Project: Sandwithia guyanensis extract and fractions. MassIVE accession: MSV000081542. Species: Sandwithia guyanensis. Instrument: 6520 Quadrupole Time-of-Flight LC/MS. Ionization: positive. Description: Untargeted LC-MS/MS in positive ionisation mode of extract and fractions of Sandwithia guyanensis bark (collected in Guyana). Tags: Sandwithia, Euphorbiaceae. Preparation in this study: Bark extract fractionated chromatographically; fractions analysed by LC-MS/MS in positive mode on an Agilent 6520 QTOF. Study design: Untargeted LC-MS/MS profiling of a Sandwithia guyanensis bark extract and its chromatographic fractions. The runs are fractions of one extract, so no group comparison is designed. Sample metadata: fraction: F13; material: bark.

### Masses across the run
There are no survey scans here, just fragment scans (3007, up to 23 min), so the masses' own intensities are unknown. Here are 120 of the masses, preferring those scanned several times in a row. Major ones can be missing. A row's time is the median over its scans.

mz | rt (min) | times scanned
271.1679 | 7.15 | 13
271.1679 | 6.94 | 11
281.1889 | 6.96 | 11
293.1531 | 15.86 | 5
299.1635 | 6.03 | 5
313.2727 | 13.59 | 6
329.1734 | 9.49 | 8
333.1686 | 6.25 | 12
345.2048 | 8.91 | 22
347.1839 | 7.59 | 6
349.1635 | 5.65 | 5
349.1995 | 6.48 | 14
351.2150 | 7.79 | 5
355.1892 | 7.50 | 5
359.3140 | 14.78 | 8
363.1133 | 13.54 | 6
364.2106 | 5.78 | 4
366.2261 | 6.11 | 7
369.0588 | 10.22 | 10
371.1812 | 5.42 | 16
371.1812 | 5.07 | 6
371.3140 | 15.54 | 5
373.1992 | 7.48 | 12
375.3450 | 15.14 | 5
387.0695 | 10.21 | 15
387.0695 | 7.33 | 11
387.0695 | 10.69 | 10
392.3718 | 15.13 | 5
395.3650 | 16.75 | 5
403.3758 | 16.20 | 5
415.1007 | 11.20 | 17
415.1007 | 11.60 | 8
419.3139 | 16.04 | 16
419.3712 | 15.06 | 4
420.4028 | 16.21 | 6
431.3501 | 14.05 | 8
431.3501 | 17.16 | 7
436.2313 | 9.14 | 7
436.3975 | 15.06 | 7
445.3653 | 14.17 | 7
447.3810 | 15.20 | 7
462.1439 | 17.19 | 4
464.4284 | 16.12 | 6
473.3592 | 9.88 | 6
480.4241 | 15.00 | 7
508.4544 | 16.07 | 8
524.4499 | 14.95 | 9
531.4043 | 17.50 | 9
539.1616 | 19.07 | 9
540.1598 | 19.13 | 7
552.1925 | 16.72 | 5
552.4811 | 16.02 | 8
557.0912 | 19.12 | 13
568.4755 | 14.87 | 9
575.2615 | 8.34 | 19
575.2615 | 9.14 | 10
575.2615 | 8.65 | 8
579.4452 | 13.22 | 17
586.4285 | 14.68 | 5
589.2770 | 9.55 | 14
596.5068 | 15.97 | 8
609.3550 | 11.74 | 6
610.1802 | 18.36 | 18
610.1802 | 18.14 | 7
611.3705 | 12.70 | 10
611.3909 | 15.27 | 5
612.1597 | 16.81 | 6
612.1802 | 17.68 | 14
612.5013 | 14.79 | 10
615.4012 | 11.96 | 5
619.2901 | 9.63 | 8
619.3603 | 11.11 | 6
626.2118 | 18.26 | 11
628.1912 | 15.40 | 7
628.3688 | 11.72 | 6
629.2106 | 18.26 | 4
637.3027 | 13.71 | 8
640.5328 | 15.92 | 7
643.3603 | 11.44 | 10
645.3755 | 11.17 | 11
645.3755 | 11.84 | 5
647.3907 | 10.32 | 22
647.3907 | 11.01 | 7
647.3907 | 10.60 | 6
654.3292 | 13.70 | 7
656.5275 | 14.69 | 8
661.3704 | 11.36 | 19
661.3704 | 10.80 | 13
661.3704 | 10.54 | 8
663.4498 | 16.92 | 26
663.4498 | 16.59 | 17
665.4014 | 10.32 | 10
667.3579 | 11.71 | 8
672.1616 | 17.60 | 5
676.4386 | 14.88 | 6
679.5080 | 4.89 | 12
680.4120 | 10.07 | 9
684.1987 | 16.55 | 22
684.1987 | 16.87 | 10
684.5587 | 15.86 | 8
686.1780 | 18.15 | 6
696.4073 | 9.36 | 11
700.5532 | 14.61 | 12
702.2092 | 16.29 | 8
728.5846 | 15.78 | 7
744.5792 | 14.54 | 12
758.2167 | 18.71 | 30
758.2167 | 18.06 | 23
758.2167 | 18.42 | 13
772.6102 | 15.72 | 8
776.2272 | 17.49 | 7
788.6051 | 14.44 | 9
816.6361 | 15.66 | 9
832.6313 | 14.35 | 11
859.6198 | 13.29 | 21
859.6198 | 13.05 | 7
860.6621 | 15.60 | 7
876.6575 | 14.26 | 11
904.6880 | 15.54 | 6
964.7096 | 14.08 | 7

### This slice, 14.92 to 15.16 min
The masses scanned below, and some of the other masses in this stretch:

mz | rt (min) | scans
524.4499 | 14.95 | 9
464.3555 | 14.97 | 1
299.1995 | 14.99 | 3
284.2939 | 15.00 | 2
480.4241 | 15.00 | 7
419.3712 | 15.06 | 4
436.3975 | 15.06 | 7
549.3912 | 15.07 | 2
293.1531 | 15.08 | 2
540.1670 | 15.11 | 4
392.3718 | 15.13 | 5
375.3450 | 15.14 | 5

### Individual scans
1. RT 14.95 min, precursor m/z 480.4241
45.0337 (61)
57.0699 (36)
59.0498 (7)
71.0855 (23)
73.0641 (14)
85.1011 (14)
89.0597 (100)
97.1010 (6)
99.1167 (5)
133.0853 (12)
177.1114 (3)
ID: Likely formula C26H54O6 ([M+NH4]+, ion C26H58NO6+). Estimated probability 0.87. Likely class: Organooxygen compounds.
Peaks: 99.1167 = C7H15+ | 97.1010 = C7H13+ | 85.1011 = C6H13+ | 73.0641 = C4H9O+ | 71.0855 = C5H11+ | 59.0498 = C3H7O+ | 57.0699 = C4H9+ | 45.0337 = C2H5O+

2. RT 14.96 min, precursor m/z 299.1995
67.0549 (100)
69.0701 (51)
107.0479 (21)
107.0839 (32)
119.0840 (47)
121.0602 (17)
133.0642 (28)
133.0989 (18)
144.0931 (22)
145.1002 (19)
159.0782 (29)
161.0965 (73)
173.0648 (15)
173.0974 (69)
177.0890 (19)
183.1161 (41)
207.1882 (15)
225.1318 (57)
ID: Ion formula C20H27O2+; adduct and structure open.

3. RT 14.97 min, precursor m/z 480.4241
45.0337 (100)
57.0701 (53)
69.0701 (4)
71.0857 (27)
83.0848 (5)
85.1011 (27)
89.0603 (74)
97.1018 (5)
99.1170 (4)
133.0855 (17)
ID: Likely formula C26H54O6 ([M+NH4]+, ion C26H58NO6+). Estimated probability 0.88. Likely class: Organooxygen compounds.
Peaks: 99.1170 = C7H15+ | 97.1018 = C7H13+ | 85.1011 = C6H13+ | 83.0848 = C6H11+ | 71.0857 = C5H11+ | 57.0701 = C4H9+ | 45.0337 = C2H5O+

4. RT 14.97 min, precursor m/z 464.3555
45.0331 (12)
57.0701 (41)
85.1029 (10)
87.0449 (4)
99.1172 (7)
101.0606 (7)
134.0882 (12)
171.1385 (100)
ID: [M+NH4]+ of C24H46O7, probably Tetraethylene glycol di(2-ethylhexanoate), CCCCC(CC)C(=O)OCCOCCOCCOCCOC(=O)C(CC)CCCC. Estimated probability 0.87. Likely class: Fatty Acyls.
Structure candidates for C24H46O7 [M+NH4]+, most likely first: Tetraethylene glycol di(2-ethylhexanoate), CCCCC(CC)C(=O)OCCOCCOCCOCCOC(=O)C(CC)CCCC (0.87) | not listed (0.13)
Peaks: 171.1385 = C10H19O2+ | 101.0606 = C5H9O2+ | 99.1172 = C7H15+ | 57.0701 = C4H9+ | 45.0331 = C2H5O+

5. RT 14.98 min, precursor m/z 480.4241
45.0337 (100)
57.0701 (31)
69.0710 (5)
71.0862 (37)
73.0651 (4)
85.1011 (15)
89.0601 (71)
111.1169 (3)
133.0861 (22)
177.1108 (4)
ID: Likely formula C26H54O6 ([M+NH4]+, ion C26H58NO6+). Estimated probability 0.88. Likely class: Organooxygen compounds.
Peaks: 85.1011 = C6H13+ | 71.0862 = C5H11+ | 57.0701 = C4H9+ | 45.0337 = C2H5O+

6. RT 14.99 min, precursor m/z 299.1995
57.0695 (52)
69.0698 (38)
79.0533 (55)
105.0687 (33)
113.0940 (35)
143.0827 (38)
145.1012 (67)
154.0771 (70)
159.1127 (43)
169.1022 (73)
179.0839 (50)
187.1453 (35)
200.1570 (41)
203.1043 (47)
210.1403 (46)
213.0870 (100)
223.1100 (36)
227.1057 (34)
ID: Tentative composition C20H27O2+.

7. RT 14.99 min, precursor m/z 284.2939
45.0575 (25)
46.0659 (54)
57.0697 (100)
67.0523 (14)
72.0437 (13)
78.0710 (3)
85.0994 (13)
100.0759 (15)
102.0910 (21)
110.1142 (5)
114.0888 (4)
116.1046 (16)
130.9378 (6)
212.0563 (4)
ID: Small ions: 100.0759 C5H10NO+, 72.0437 C3H6NO+, 57.0697 C4H9+.

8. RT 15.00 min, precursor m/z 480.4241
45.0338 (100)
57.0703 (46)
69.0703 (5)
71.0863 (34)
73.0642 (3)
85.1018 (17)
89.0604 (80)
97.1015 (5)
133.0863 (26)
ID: Likely formula C26H54O6 ([M+NH4]+, ion C26H58NO6+). Estimated probability 0.88. Likely class: Organooxygen compounds.
Peaks: 97.1015 = C7H13+ | 85.1018 = C6H13+ | 71.0863 = C5H11+ | 69.0703 = C5H9+ | 57.0703 = C4H9+ | 45.0338 = C2H5O+

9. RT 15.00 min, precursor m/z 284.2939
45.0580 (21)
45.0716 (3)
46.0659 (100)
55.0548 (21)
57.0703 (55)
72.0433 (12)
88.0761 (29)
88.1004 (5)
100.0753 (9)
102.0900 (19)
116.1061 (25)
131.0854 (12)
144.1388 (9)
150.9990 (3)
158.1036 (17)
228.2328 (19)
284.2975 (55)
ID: Losses from the precursor: C4H8 to 228.2328. Small ions: 144.1388 C8H18NO+, 88.0761 C4H10NO+, 57.0703 C4H9+, 55.0548 C4H7+.

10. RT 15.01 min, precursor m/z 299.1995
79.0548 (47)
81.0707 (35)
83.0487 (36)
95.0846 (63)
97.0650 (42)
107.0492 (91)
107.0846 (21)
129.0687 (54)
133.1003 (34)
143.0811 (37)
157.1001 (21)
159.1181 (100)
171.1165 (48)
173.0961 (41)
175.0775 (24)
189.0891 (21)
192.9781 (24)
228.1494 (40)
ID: Tentative composition C20H27O2+. Estimated probability 0.81.
Peaks: 173.0961 = C12H13O+ | 171.1165 = C13H15+ | 133.1003 = C10H13+ | 107.0846 = C8H11+ | 107.0492 = C7H7O+ | 97.0650 = C6H9O+ | 83.0487 = C5H7O+ | 81.0707 = C6H9+ | 79.0548 = C6H7+

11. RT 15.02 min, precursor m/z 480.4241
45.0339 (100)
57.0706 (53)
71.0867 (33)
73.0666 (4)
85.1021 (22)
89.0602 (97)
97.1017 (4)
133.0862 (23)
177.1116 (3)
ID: Likely formula C26H54O6 ([M+NH4]+, ion C26H58NO6+). Estimated probability 0.88. Likely class: Organooxygen compounds.
Peaks: 85.1021 = C6H13+ | 57.0706 = C4H9+ | 45.0339 = C2H5O+

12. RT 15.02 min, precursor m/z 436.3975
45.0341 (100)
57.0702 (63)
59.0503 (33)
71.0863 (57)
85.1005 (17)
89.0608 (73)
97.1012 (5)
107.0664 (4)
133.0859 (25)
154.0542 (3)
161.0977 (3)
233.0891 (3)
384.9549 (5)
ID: Likely formula C24H50O5 ([M+NH4]+, ion C24H54NO5+). Estimated probability 0.94. Likely class: Organooxygen compounds.
Structure candidates for C24H50O5 [M+NH4]+, most likely first: 2-[2-[2-(2-hexadecoxyethoxy)ethoxy]ethoxy]ethanol, CCCCCCCCCCCCCCCCOCCOCCOCCOCCO (0.50) | not listed (0.50)
Peaks: 97.1012 = C7H13+ | 85.1005 = C6H13+ | 71.0863 = C5H11+ | 57.0702 = C4H9+ | 45.0341 = C2H5O+

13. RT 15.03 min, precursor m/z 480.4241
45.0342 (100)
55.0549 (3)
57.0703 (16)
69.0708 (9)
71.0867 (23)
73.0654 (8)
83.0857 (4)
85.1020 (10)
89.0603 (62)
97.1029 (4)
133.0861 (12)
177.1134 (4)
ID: Likely formula C26H54O6 ([M+NH4]+, ion C26H58NO6+). Estimated probability 0.88. Likely class: Organooxygen compounds.
Peaks: 85.1020 = C6H13+ | 83.0857 = C6H11+ | 73.0654 = C4H9O+ | 69.0708 = C5H9+ | 57.0703 = C4H9+ | 45.0342 = C2H5O+

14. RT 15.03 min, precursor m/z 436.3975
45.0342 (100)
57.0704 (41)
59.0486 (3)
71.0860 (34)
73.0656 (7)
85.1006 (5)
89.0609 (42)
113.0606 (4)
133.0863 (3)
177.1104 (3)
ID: Likely formula C24H50O5 ([M+NH4]+, ion C24H54NO5+). Estimated probability 0.95. Likely class: Organooxygen compounds.
Structure candidates for C24H50O5 [M+NH4]+, most likely first: 2-[2-[2-(2-hexadecoxyethoxy)ethoxy]ethoxy]ethanol, CCCCCCCCCCCCCCCCOCCOCCOCCOCCO (0.50) | not listed (0.50)
Peaks: 85.1006 = C6H13+ | 73.0656 = C4H9O+ | 71.0860 = C5H11+ | 57.0704 = C4H9+ | 45.0342 = C2H5O+

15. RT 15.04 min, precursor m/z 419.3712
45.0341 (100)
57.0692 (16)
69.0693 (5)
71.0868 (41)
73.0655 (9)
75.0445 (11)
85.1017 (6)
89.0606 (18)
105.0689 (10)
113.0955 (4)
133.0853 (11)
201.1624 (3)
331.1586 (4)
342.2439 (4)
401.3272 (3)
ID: Appears at about the same time as scan 12, and the two masses fit one molecule, C24H50O5, as [M+NH4]+ there and [M+H]+ here. [M+H]+ of C24H50O5; a weak lead is 2-[2-[2-(2-hexadecoxyethoxy)ethoxy]ethoxy]ethanol, CCCCCCCCCCCCCCCCOCCOCCOCCOCCO or something close to it. Estimated probability 0.51.
Structure candidates for C24H50O5 [M+H]+, most likely first: 2-[2-[2-(2-hexadecoxyethoxy)ethoxy]ethoxy]ethanol, CCCCCCCCCCCCCCCCOCCOCCOCCOCCO (0.39) | not listed (0.61)
Peaks: 85.1017 = C6H13+ | 75.0445 = C3H7O2+ | 73.0655 = C4H9O+ | 69.0693 = C5H9+ | 57.0692 = C4H9+ | 45.0341 = C2H5O+

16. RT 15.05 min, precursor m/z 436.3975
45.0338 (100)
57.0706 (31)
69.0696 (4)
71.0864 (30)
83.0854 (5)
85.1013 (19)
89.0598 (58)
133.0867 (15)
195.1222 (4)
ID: Elutes with scan 15, and together they fit one molecule, C24H50O5, as [M+H]+ there and [M+NH4]+ here. That would make the ion C24H54NO5+.
Structure candidates for C24H50O5 [M+NH4]+, most likely first: 2-[2-[2-(2-hexadecoxyethoxy)ethoxy]ethoxy]ethanol, CCCCCCCCCCCCCCCCOCCOCCOCCOCCO (0.50) | not listed (0.50)
Peaks: 85.1013 = C6H13+ | 83.0854 = C6H11+ | 71.0864 = C5H11+ | 57.0706 = C4H9+ | 45.0338 = C2H5O+

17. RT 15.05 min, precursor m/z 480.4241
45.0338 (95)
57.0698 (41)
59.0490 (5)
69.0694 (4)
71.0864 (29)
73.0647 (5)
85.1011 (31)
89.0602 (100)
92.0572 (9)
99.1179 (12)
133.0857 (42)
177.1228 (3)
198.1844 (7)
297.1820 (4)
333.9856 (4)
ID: Likely formula C26H54O6 ([M+NH4]+, ion C26H58NO6+). Estimated probability 0.87. Likely class: Organooxygen compounds.
Peaks: 198.1844 = C12H24NO+ | 85.1011 = C6H13+ | 73.0647 = C4H9O+ | 71.0864 = C5H11+ | 59.0490 = C3H7O+ | 57.0698 = C4H9+ | 45.0338 = C2H5O+

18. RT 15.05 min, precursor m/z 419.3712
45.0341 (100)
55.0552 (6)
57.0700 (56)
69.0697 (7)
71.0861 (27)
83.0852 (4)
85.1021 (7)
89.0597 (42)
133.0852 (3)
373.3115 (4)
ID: Elutes with scan 12, and together they fit one molecule, C24H50O5, as [M+NH4]+ there and [M+H]+ here. [M+H]+ of C24H50O5; a weak lead is 2-[2-[2-(2-hexadecoxyethoxy)ethoxy]ethoxy]ethanol, CCCCCCCCCCCCCCCCOCCOCCOCCOCCO or something close to it. Estimated probability 0.51.
Structure candidates for C24H50O5 [M+H]+, most likely first: 2-[2-[2-(2-hexadecoxyethoxy)ethoxy]ethoxy]ethanol, CCCCCCCCCCCCCCCCOCCOCCOCCOCCO (0.39) | not listed (0.61)
Peaks: 85.1021 = C6H13+ | 71.0861 = C5H11+ | 69.0697 = C5H9+ | 57.0700 = C4H9+ | 55.0552 = C4H7+ | 45.0341 = C2H5O+

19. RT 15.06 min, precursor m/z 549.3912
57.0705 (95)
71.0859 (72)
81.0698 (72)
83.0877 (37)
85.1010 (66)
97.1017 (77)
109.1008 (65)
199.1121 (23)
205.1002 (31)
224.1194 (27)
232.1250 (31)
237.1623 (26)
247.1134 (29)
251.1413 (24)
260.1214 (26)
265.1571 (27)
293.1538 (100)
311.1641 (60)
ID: Tentative composition C36H53O4+. Estimated probability 0.88.
Peaks: 311.1641 = C20H23O3+ | 293.1538 = C20H21O2+ | 232.1250 = C18H16+• | 224.1194 = C16H16O+• | 199.1121 = C14H15O+ | 109.1008 = C8H13+ | 97.1017 = C7H13+ | 85.1010 = C6H13+ | 81.0698 = C6H9+ | 71.0859 = C5H11+ | 57.0705 = C4H9+

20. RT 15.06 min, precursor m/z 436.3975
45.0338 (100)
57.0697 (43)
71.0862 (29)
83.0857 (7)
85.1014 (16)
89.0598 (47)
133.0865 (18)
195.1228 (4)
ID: Appears at about the same time as scan 15, and the two masses fit one molecule, C24H50O5, as [M+H]+ there and [M+NH4]+ here. That would make the ion C24H54NO5+.
Structure candidates for C24H50O5 [M+NH4]+, most likely first: 2-[2-[2-(2-hexadecoxyethoxy)ethoxy]ethoxy]ethanol, CCCCCCCCCCCCCCCCOCCOCCOCCOCCO (0.50) | not listed (0.50)
Peaks: 195.1228 = C8H19O5+ | 85.1014 = C6H13+ | 83.0857 = C6H11+ | 71.0862 = C5H11+ | 57.0697 = C4H9+ | 45.0338 = C2H5O+

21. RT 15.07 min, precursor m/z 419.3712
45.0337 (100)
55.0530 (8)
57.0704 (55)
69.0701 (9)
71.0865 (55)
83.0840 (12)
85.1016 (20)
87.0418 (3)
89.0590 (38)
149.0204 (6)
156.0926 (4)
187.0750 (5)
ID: Appears at about the same time as scan 12, and the two masses fit one molecule, C24H50O5, as [M+NH4]+ there and [M+H]+ here. [M+H]+ of C24H50O5; a weak lead is 2-[2-[2-(2-hexadecoxyethoxy)ethoxy]ethoxy]ethanol, CCCCCCCCCCCCCCCCOCCOCCOCCOCCO or something close to it. Estimated probability 0.51.
Structure candidates for C24H50O5 [M+H]+, most likely first: 2-[2-[2-(2-hexadecoxyethoxy)ethoxy]ethoxy]ethanol, CCCCCCCCCCCCCCCCOCCOCCOCCOCCO (0.39) | not listed (0.61)
Peaks: 85.1016 = C6H13+ | 71.0865 = C5H11+ | 69.0701 = C5H9+ | 57.0704 = C4H9+ | 45.0337 = C2H5O+

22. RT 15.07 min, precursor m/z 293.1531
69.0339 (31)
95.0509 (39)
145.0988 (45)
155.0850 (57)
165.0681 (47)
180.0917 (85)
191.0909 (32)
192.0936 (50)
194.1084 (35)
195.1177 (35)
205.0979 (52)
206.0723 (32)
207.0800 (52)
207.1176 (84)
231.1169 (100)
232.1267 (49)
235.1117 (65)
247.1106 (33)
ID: Small ions: 155.0850 C12H11+, 69.0339 C4H5O+.

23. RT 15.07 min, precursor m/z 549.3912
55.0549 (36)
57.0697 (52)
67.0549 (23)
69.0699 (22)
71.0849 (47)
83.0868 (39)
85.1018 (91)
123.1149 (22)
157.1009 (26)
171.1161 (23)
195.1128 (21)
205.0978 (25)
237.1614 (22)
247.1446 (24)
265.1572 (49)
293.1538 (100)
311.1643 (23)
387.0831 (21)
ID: Tentative composition C36H53O4+. A better scan would help confirm this. Estimated probability 0.87.
Peaks: 311.1643 = C20H23O3+ | 293.1538 = C20H21O2+ | 171.1161 = C13H15+ | 157.1009 = C12H13+ | 85.1018 = C6H13+ | 71.0849 = C5H11+ | 69.0699 = C5H9+ | 67.0549 = C5H7+ | 57.0697 = C4H9+ | 55.0549 = C4H7+

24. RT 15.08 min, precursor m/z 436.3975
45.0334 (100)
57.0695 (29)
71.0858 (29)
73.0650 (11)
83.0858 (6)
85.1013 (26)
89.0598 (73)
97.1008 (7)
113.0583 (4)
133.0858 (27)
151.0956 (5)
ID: Appears at about the same time as scan 15, and together they fit one molecule, C24H50O5, as [M+H]+ there and [M+NH4]+ here. So this ion is probably C24H54NO5+.
Structure candidates for C24H50O5 [M+NH4]+, most likely first: 2-[2-[2-(2-hexadecoxyethoxy)ethoxy]ethoxy]ethanol, CCCCCCCCCCCCCCCCOCCOCCOCCOCCO (0.50) | not listed (0.50)
Peaks: 151.0956 = C6H15O4+ | 97.1008 = C7H13+ | 85.1013 = C6H13+ | 83.0858 = C6H11+ | 73.0650 = C4H9O+ | 71.0858 = C5H11+ | 57.0695 = C4H9+ | 45.0334 = C2H5O+

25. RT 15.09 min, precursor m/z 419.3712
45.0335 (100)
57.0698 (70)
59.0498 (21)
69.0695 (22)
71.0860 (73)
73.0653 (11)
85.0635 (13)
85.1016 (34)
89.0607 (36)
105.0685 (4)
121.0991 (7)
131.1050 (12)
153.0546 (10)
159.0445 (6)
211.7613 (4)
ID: Appears at about the same time as scan 12, and the two masses fit one molecule, C24H50O5, as [M+NH4]+ there and [M+H]+ here. [M+H]+ of C24H50O5; a weak lead is 2-[2-[2-(2-hexadecoxyethoxy)ethoxy]ethoxy]ethanol, CCCCCCCCCCCCCCCCOCCOCCOCCOCCO or something close to it. Estimated probability 0.51.
Structure candidates for C24H50O5 [M+H]+, most likely first: 2-[2-[2-(2-hexadecoxyethoxy)ethoxy]ethoxy]ethanol, CCCCCCCCCCCCCCCCOCCOCCOCCOCCO (0.39) | not listed (0.61)
Peaks: 85.1016 = C6H13+ | 73.0653 = C4H9O+ | 71.0860 = C5H11+ | 69.0695 = C5H9+ | 59.0498 = C3H7O+ | 57.0698 = C4H9+ | 45.0335 = C2H5O+

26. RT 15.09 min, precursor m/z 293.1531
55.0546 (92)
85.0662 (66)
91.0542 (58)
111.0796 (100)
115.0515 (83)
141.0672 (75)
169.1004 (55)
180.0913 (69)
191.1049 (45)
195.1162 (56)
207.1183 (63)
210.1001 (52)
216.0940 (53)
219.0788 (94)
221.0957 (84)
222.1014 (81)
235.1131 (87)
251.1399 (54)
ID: Tentative composition C20H21O2+. This spectrum alone may not be enough to confirm it.

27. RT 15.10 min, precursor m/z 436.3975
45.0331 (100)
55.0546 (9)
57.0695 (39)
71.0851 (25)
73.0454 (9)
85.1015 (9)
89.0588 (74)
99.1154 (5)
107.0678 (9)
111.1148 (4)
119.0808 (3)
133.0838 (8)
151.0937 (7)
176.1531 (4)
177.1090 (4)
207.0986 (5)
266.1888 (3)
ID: Elutes with scan 15, and the two masses fit one molecule, C24H50O5, as [M+H]+ there and [M+NH4]+ here. So this ion is probably C24H54NO5+.
Peaks: 85.1015 = C6H13+ | 71.0851 = C5H11+ | 57.0695 = C4H9+ | 55.0546 = C4H7+ | 45.0331 = C2H5O+

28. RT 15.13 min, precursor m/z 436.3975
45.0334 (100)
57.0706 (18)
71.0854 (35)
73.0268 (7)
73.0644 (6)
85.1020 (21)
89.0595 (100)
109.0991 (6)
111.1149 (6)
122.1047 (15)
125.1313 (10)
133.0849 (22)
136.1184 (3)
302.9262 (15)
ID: Appears at about the same time as scan 15, and together they fit one molecule, C24H50O5, as [M+H]+ there and [M+NH4]+ here. The ion is then C24H54NO5+.
Structure candidates for C24H50O5 [M+NH4]+, most likely first: 2-[2-[2-(2-hexadecoxyethoxy)ethoxy]ethoxy]ethanol, CCCCCCCCCCCCCCCCOCCOCCOCCOCCO (0.50) | not listed (0.50)
Peaks: 85.1020 = C6H13+ | 73.0644 = C4H9O+ | 71.0854 = C5H11+ | 57.0706 = C4H9+ | 45.0334 = C2H5O+

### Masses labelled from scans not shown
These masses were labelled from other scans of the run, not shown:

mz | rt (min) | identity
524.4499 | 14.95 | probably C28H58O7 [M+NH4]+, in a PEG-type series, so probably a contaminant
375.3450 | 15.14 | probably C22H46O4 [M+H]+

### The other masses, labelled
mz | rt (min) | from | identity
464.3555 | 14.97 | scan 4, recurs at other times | likely Tetraethylene glycol di(2-ethylhexanoate), C24H46O7 [M+NH4]+, usually a lab contaminant (perhaps background, or a peak's tail)
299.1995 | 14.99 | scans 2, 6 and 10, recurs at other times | probably C20H27O2+ (perhaps background, or a peak's tail)
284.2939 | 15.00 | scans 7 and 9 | no label
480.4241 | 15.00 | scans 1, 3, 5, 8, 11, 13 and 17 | probably C26H54O6 [M+NH4]+, in a PEG-type series, so probably a contaminant
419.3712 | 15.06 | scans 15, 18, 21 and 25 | tentatively 2-[2-[2-(2-hexadecoxyethoxy)ethoxy]ethoxy]ethanol or an isomer, C24H50O5 [M+H]+, usually a lab contaminant
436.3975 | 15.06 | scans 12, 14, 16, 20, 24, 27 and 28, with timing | probably [M+NH4]+ of the molecule that gives 419.3712 (C24H50O5), usually a lab contaminant
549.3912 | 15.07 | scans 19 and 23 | tentatively C36H53O4+
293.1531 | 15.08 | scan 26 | tentatively C20H21O2+
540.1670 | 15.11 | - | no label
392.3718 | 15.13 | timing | probably [M+NH4]+ of the molecule that gives 375.3450 (C22H46O4)

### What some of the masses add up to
- At 15.06 min, 2 masses probably come from one molecule, tentatively 2-[2-[2-(2-hexadecoxyethoxy)ethoxy]ethoxy]ethanol or an isomer (C24H50O5), usually a lab contaminant: 419.3712 [M+H]+ and 436.3975 [M+NH4]+.
- At 15.14 min, 2 masses probably come from one molecule, C22H46O4: 375.3450 [M+H]+ and 392.3718 [M+NH4]+.